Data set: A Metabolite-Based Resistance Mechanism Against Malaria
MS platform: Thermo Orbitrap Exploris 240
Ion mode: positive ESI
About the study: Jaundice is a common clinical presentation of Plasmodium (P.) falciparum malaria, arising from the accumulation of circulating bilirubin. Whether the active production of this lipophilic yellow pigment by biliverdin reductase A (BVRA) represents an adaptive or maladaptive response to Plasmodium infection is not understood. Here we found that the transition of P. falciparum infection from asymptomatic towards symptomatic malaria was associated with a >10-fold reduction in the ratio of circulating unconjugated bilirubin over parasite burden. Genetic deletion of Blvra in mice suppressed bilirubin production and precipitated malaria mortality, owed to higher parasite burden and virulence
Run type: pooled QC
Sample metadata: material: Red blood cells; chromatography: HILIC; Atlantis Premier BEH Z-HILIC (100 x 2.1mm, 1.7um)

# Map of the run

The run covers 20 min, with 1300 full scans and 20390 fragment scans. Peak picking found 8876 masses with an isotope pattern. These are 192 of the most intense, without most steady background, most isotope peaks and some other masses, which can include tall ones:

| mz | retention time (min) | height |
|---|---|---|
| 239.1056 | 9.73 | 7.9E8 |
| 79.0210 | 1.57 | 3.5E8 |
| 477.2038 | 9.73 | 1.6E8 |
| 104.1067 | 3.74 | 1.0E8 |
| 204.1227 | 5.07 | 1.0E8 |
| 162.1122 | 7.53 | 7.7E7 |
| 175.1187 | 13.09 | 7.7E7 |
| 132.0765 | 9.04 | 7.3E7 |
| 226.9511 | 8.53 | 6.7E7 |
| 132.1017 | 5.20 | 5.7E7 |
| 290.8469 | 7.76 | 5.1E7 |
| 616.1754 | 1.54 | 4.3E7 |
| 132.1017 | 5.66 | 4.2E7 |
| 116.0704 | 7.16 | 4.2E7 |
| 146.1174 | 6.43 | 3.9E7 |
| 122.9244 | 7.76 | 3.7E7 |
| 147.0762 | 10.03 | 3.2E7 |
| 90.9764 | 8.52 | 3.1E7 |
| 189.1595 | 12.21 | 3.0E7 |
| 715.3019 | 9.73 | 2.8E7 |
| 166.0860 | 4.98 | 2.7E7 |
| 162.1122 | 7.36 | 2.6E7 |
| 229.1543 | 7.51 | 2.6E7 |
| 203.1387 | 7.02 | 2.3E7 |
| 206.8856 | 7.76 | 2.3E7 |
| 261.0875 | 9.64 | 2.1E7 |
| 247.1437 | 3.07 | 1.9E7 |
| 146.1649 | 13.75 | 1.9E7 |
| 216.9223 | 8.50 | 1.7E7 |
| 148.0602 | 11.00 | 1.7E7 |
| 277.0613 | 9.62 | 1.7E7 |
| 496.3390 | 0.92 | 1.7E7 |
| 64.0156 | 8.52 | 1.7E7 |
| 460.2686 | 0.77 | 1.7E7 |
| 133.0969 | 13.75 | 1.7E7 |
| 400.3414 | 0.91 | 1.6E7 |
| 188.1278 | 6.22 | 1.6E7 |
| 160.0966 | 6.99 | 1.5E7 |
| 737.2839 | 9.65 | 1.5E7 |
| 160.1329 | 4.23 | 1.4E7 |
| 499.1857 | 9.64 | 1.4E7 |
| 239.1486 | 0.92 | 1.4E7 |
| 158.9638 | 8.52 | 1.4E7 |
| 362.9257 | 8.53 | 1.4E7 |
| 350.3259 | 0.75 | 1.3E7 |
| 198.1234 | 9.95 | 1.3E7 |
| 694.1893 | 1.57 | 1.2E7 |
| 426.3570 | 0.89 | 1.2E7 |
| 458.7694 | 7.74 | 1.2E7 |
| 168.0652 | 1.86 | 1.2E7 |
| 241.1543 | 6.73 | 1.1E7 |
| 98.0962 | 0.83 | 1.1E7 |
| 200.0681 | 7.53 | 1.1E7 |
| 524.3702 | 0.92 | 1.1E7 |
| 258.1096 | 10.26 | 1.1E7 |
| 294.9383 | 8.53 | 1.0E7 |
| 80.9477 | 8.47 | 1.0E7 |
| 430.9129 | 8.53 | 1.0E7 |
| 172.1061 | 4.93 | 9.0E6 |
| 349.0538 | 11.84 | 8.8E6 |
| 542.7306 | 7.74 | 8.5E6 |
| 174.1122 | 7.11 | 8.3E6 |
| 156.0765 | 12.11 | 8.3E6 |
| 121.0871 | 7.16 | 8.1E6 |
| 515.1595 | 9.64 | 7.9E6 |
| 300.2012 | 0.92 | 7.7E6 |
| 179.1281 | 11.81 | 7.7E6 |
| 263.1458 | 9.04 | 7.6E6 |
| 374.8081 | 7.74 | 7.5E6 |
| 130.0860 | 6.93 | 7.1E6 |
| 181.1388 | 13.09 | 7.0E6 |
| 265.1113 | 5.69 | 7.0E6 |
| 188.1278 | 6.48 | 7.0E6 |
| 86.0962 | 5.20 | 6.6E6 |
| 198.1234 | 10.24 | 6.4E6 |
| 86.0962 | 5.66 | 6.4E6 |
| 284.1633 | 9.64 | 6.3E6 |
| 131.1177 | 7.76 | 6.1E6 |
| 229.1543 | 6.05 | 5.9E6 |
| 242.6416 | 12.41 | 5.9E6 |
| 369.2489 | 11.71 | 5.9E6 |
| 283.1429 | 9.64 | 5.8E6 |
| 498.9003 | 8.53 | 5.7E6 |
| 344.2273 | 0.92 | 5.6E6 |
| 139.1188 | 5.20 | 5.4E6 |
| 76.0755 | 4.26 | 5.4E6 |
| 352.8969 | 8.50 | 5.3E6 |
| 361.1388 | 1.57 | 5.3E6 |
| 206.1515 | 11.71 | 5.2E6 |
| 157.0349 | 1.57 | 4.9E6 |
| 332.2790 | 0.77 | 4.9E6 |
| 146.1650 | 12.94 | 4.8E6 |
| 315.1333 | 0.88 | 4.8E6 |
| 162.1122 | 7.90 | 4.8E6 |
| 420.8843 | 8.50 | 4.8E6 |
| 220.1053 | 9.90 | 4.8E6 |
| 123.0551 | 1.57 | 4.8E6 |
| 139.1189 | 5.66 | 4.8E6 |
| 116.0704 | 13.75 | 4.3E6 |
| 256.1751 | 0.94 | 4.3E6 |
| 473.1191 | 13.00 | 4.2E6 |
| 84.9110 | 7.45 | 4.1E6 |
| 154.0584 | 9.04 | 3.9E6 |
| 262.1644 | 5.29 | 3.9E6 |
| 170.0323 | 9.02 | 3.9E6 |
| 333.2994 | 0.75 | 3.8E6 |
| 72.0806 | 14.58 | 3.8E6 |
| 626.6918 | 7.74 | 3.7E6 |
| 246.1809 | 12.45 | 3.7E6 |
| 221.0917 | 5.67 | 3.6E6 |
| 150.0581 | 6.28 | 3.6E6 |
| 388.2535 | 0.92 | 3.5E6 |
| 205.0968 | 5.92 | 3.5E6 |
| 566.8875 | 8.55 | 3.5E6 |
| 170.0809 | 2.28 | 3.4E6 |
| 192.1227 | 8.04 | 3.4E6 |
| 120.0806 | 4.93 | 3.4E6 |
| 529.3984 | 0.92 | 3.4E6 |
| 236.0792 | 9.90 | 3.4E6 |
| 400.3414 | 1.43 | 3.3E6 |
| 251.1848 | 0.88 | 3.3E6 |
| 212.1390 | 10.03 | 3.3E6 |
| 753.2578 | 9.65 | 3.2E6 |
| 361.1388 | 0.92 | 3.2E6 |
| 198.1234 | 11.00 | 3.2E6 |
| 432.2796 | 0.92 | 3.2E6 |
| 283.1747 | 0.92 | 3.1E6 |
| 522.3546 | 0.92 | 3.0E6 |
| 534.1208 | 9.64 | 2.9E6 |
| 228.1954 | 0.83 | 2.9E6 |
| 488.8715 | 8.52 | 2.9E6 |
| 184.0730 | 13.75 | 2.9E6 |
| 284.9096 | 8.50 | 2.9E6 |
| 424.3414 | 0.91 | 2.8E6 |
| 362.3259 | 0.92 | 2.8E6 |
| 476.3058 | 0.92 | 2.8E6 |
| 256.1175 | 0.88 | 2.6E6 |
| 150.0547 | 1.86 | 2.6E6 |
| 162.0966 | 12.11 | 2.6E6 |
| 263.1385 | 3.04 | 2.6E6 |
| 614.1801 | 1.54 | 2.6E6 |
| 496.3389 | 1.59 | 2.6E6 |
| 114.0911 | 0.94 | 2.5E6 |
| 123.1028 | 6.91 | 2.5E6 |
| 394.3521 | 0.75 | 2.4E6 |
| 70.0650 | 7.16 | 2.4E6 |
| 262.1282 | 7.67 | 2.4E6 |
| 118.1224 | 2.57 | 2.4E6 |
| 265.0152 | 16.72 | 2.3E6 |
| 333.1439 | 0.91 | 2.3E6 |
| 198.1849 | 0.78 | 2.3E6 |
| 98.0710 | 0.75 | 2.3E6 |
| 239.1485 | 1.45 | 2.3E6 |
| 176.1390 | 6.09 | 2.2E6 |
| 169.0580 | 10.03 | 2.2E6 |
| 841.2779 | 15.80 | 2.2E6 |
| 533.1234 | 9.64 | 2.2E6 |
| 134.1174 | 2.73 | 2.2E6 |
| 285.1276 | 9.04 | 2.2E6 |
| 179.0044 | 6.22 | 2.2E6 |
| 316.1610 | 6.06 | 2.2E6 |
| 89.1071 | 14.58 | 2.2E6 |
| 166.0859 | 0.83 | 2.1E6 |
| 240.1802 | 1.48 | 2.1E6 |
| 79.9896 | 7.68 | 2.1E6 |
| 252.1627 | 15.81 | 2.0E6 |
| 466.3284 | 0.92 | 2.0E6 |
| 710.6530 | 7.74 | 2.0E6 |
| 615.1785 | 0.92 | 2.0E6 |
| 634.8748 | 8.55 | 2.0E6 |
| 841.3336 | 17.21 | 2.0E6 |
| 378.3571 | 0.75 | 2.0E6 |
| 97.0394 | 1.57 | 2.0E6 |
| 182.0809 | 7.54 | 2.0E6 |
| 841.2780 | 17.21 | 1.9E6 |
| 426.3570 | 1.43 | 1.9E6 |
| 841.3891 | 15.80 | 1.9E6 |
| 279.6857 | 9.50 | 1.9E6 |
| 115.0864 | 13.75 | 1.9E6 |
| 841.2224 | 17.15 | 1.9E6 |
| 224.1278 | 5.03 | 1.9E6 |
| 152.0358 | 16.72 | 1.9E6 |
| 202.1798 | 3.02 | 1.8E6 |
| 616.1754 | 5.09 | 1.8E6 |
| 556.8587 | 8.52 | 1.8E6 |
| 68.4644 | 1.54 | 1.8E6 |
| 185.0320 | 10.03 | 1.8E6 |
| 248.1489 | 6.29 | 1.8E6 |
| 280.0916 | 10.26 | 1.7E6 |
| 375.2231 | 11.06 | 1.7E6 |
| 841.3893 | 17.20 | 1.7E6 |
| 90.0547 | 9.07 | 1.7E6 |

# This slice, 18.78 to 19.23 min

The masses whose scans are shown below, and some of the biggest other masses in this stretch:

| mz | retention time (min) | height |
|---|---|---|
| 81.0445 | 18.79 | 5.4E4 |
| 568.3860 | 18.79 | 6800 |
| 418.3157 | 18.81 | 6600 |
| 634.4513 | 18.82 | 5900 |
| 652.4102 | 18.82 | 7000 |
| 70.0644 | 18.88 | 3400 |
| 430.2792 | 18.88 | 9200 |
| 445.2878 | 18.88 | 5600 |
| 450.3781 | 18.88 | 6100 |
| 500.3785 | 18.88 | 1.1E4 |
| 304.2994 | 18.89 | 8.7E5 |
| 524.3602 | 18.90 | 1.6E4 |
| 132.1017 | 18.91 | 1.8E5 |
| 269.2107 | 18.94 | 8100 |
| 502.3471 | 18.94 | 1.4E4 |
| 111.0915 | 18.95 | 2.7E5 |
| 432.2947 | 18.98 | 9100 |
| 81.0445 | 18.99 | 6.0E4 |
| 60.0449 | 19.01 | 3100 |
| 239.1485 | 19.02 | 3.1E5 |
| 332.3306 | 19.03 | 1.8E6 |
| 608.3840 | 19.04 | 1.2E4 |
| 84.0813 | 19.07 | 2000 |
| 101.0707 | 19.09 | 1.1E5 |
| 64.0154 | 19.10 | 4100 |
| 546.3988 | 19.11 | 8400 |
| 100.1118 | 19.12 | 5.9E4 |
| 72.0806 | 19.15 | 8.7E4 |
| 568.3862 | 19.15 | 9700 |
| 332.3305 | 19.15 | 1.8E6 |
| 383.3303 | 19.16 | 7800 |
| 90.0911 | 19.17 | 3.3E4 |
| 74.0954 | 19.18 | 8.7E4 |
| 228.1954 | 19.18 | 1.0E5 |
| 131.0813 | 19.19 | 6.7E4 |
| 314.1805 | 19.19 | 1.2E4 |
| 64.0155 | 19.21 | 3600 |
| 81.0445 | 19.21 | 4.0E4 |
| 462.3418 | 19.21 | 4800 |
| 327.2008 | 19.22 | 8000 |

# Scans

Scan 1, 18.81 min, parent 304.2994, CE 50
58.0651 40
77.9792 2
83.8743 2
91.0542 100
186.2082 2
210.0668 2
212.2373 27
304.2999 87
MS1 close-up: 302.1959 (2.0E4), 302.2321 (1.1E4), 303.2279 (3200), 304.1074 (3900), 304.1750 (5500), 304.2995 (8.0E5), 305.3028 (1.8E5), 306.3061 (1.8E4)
Ion formula C21H38N+; adduct and structure open. (p = 1.00).
Peak assignments: 58.0651 C3H8N+ | 91.0542 C7H7+ | 212.2373 C14H30N+ | 304.2999 precursor

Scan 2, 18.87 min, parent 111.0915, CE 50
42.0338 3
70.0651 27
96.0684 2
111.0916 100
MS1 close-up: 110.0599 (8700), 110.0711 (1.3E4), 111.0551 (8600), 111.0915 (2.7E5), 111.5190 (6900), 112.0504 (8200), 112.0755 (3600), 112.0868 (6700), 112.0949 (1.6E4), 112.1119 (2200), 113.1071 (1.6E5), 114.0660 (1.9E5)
Ion formula C6H11N2+; adduct and structure open. (p = 0.99).
Peak assignments: 42.0338 C2H4N+ | 70.0651 C4H8N+ | 111.0916 precursor

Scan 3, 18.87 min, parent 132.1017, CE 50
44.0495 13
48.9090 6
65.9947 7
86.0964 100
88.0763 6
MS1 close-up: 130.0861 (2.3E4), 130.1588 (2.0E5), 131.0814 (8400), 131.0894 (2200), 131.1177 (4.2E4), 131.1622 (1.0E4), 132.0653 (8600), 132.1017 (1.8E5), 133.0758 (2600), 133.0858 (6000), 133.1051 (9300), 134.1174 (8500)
Ion C6H14NO2+, likely [M+H]+ of C6H13NO2; structure open. (p = 0.91).
Candidates for C6H13NO2 [M+H]+, with the chance of each: 0.25 Leucine, CC(C)CC(N)C(=O)O | 0.75 not listed
Peak assignments: 44.0495 C2H6N+ | 86.0964 C5H12N+ | 88.0763 C4H10NO+

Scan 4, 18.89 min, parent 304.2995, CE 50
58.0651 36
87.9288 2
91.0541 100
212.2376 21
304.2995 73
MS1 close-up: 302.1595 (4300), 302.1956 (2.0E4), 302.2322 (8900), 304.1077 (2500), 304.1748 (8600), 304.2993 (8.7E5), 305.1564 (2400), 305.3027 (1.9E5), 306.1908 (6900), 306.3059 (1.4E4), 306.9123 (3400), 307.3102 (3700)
Ion formula C21H38N+; adduct and structure open. (p = 1.00). Likely class: Benzene and substituted derivatives.
Peak assignments: 58.0651 C3H8N+ | 91.0541 C7H7+ | 212.2376 C14H30N+ | 304.2995 precursor

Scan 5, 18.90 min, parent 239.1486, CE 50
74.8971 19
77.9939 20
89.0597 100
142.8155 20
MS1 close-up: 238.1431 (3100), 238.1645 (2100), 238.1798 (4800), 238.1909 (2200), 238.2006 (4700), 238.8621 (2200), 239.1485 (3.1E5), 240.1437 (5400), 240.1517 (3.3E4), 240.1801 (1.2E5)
Ion formula C10H23O6+; adduct and structure open. (p = 0.95).
Candidates for C10H22O6 [M+H]+, with the chance of each: 0.48 pentaethylene glycol, OCCOCCOCCOCCOCCO | 0.52 not listed
Peak assignments: 89.0597 C4H9O2+

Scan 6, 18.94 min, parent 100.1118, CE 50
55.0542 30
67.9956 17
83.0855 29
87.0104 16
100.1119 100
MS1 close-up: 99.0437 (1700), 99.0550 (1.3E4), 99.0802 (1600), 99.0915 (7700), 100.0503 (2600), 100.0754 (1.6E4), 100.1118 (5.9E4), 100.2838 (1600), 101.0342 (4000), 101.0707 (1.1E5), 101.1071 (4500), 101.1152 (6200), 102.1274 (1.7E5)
Ion formula C6H14N+; adduct and structure open. (p = 1.00).
Peak assignments: 55.0542 C4H7+ | 83.0855 C6H11+ | 100.1119 precursor

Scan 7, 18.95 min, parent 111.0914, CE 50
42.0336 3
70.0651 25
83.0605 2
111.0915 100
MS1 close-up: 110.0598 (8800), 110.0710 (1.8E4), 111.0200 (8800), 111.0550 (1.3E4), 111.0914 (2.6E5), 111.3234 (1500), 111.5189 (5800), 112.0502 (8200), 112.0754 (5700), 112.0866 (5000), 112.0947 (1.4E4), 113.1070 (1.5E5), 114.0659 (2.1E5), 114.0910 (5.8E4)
Ion formula C6H11N2+; adduct and structure open. (p = 0.99).
Peak assignments: 42.0336 C2H4N+ | 70.0651 C4H8N+ | 83.0605 C4H7N2+ | 111.0915 precursor

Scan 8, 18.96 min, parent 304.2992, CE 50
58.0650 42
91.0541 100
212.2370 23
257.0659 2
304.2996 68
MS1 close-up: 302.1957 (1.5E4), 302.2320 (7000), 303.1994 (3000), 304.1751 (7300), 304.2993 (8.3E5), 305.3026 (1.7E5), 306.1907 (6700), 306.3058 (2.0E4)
Ion formula C21H38N+; adduct and structure open. (p = 1.00).
Peak assignments: 58.0650 C3H8N+ | 91.0541 C7H7+ | 212.2370 C14H30N+ | 304.2996 precursor

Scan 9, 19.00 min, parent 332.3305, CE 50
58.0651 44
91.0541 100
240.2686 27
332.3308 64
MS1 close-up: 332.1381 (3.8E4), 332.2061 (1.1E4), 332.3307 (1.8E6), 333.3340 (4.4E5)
Ion formula C23H42N+; adduct and structure open. (p = 1.00).
Peak assignments: 58.0651 C3H8N+ | 91.0541 C7H7+ | 240.2686 C16H34N+ | 332.3308 precursor

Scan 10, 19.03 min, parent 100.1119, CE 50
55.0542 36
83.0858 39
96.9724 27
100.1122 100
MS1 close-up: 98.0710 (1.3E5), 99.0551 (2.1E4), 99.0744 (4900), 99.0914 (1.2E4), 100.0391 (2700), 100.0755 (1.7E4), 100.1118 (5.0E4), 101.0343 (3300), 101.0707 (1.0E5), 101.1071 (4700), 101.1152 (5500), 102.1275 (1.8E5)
Ion formula C6H14N+; adduct and structure open. (p = 1.00).
Peak assignments: 55.0542 C4H7+ | 83.0858 C6H11+ | 100.1122 precursor

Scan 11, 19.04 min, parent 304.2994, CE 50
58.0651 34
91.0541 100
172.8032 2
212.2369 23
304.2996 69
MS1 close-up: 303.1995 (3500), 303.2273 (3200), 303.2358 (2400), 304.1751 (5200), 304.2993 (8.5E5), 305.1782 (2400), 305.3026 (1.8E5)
Benzododecinium, CCCCCCCCCCCC[N+](C)(C)Cc1ccccc1 or a close isomer (C21H38N, [M]+). (p = 0.97). Likely class: Benzene and substituted derivatives.
Peak assignments: 58.0651 C3H8N+ | 91.0541 C7H7+ | 212.2369 C14H30N+ | 304.2996 precursor

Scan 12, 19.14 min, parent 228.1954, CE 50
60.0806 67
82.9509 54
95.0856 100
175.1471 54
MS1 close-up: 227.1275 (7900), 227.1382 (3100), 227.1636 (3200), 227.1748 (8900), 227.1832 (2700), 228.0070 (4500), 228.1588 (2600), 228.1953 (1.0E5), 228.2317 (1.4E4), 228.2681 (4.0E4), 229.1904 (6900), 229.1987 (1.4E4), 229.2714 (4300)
Ion formula C13H26NO2+; adduct and structure open. (p = 0.98).
Peak assignments: 60.0806 C3H10N+ | 95.0856 C7H11+ | 175.1471 C13H19+

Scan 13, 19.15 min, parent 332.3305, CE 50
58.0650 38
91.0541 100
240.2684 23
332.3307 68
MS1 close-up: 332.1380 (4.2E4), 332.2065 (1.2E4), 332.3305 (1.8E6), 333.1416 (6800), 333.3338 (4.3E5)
Benzyl-dimethyl-tetradecylammonium, CCCCCCCCCCCCCC[N+](C)(C)Cc1ccccc1 or a close isomer (C23H42N, [M]+). (p = 0.97). Likely class: Benzene and substituted derivatives.
Peak assignments: 58.0650 C3H8N+ | 91.0541 C7H7+ | 240.2684 C16H34N+ | 332.3307 precursor

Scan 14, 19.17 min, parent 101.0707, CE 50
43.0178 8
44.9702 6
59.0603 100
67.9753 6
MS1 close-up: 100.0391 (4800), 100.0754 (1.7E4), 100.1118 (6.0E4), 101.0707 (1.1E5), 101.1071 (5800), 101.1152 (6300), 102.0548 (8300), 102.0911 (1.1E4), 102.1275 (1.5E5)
Ion formula C4H9N2O+; adduct and structure open. (p = 0.98).
Peak assignments: 43.0178 C2H3O+ | 59.0603 C2H7N2+

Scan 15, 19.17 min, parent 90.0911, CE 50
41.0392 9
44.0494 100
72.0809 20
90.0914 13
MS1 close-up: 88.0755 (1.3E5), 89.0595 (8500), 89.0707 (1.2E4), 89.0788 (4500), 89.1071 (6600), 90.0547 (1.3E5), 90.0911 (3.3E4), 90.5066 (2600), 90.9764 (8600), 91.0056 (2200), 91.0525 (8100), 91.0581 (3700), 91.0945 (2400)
Ion C4H12NO+, likely [M+H]+ of C4H11NO; structure open. (p = 1.00).
Candidates for C4H11NO [M+H]+, with the chance of each: 0.30 3-(methylamino)propan-1-ol, CNCCCO | 0.28 Dimethylethanolamine, CN(C)CCO | 0.42 not listed
Peak assignments: 41.0392 C3H5+ | 44.0494 C2H6N+ | 72.0809 C4H10N+ | 90.0914 precursor

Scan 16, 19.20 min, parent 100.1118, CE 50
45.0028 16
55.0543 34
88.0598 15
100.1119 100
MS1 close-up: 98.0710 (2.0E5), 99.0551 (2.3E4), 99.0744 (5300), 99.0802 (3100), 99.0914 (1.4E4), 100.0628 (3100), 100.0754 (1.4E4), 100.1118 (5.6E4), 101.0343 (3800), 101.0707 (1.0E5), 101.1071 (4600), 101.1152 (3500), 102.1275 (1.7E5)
Ion formula C6H14N+; adduct and structure open. (p = 1.00).
Peak assignments: 55.0543 C4H7+ | 100.1119 precursor

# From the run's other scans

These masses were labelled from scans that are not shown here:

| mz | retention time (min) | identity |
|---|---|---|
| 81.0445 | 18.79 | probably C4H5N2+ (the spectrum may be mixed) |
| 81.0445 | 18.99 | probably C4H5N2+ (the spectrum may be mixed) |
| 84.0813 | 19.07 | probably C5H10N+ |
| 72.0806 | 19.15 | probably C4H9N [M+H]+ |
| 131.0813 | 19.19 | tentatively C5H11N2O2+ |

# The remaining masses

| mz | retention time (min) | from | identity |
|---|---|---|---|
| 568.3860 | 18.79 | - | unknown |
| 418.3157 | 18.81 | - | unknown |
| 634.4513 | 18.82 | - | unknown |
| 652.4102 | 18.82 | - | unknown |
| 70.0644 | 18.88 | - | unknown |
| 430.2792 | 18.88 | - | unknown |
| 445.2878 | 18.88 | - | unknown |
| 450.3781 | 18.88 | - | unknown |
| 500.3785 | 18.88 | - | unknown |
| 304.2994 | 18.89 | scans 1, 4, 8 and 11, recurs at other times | Benzododecinium or an isomer, C21H38N [M]+, usually a lab contaminant (perhaps background, or a peak's tail) |
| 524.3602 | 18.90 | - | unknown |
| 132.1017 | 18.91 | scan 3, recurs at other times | probably C6H13NO2 [M+H]+ (perhaps background, or a peak's tail) |
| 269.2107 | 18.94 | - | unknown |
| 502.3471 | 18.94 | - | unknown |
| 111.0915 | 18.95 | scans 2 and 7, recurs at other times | C6H11N2+ (perhaps background, or a peak's tail) |
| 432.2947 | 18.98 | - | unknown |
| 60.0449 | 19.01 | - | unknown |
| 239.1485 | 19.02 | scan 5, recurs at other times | C10H23O6+ (perhaps background, or a peak's tail) |
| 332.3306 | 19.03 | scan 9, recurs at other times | C23H42N+ (perhaps background, or a peak's tail) |
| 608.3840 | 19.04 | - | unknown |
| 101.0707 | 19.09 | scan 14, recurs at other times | C4H9N2O+ (perhaps background, or a peak's tail) |
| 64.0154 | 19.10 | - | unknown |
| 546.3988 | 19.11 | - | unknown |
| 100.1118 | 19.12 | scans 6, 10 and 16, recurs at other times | C6H14N+ (perhaps background, or a peak's tail) |
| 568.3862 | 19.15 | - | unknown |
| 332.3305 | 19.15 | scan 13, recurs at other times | Benzyl-dimethyl-tetradecylammonium or an isomer, C23H42N [M]+, usually a lab contaminant (perhaps background, or a peak's tail) |
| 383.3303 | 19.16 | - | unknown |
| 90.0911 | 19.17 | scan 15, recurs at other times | probably C4H11NO [M+H]+ (perhaps background, or a peak's tail) |
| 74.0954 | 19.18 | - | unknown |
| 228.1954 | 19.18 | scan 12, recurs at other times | C13H26NO2+ (perhaps background, or a peak's tail) |
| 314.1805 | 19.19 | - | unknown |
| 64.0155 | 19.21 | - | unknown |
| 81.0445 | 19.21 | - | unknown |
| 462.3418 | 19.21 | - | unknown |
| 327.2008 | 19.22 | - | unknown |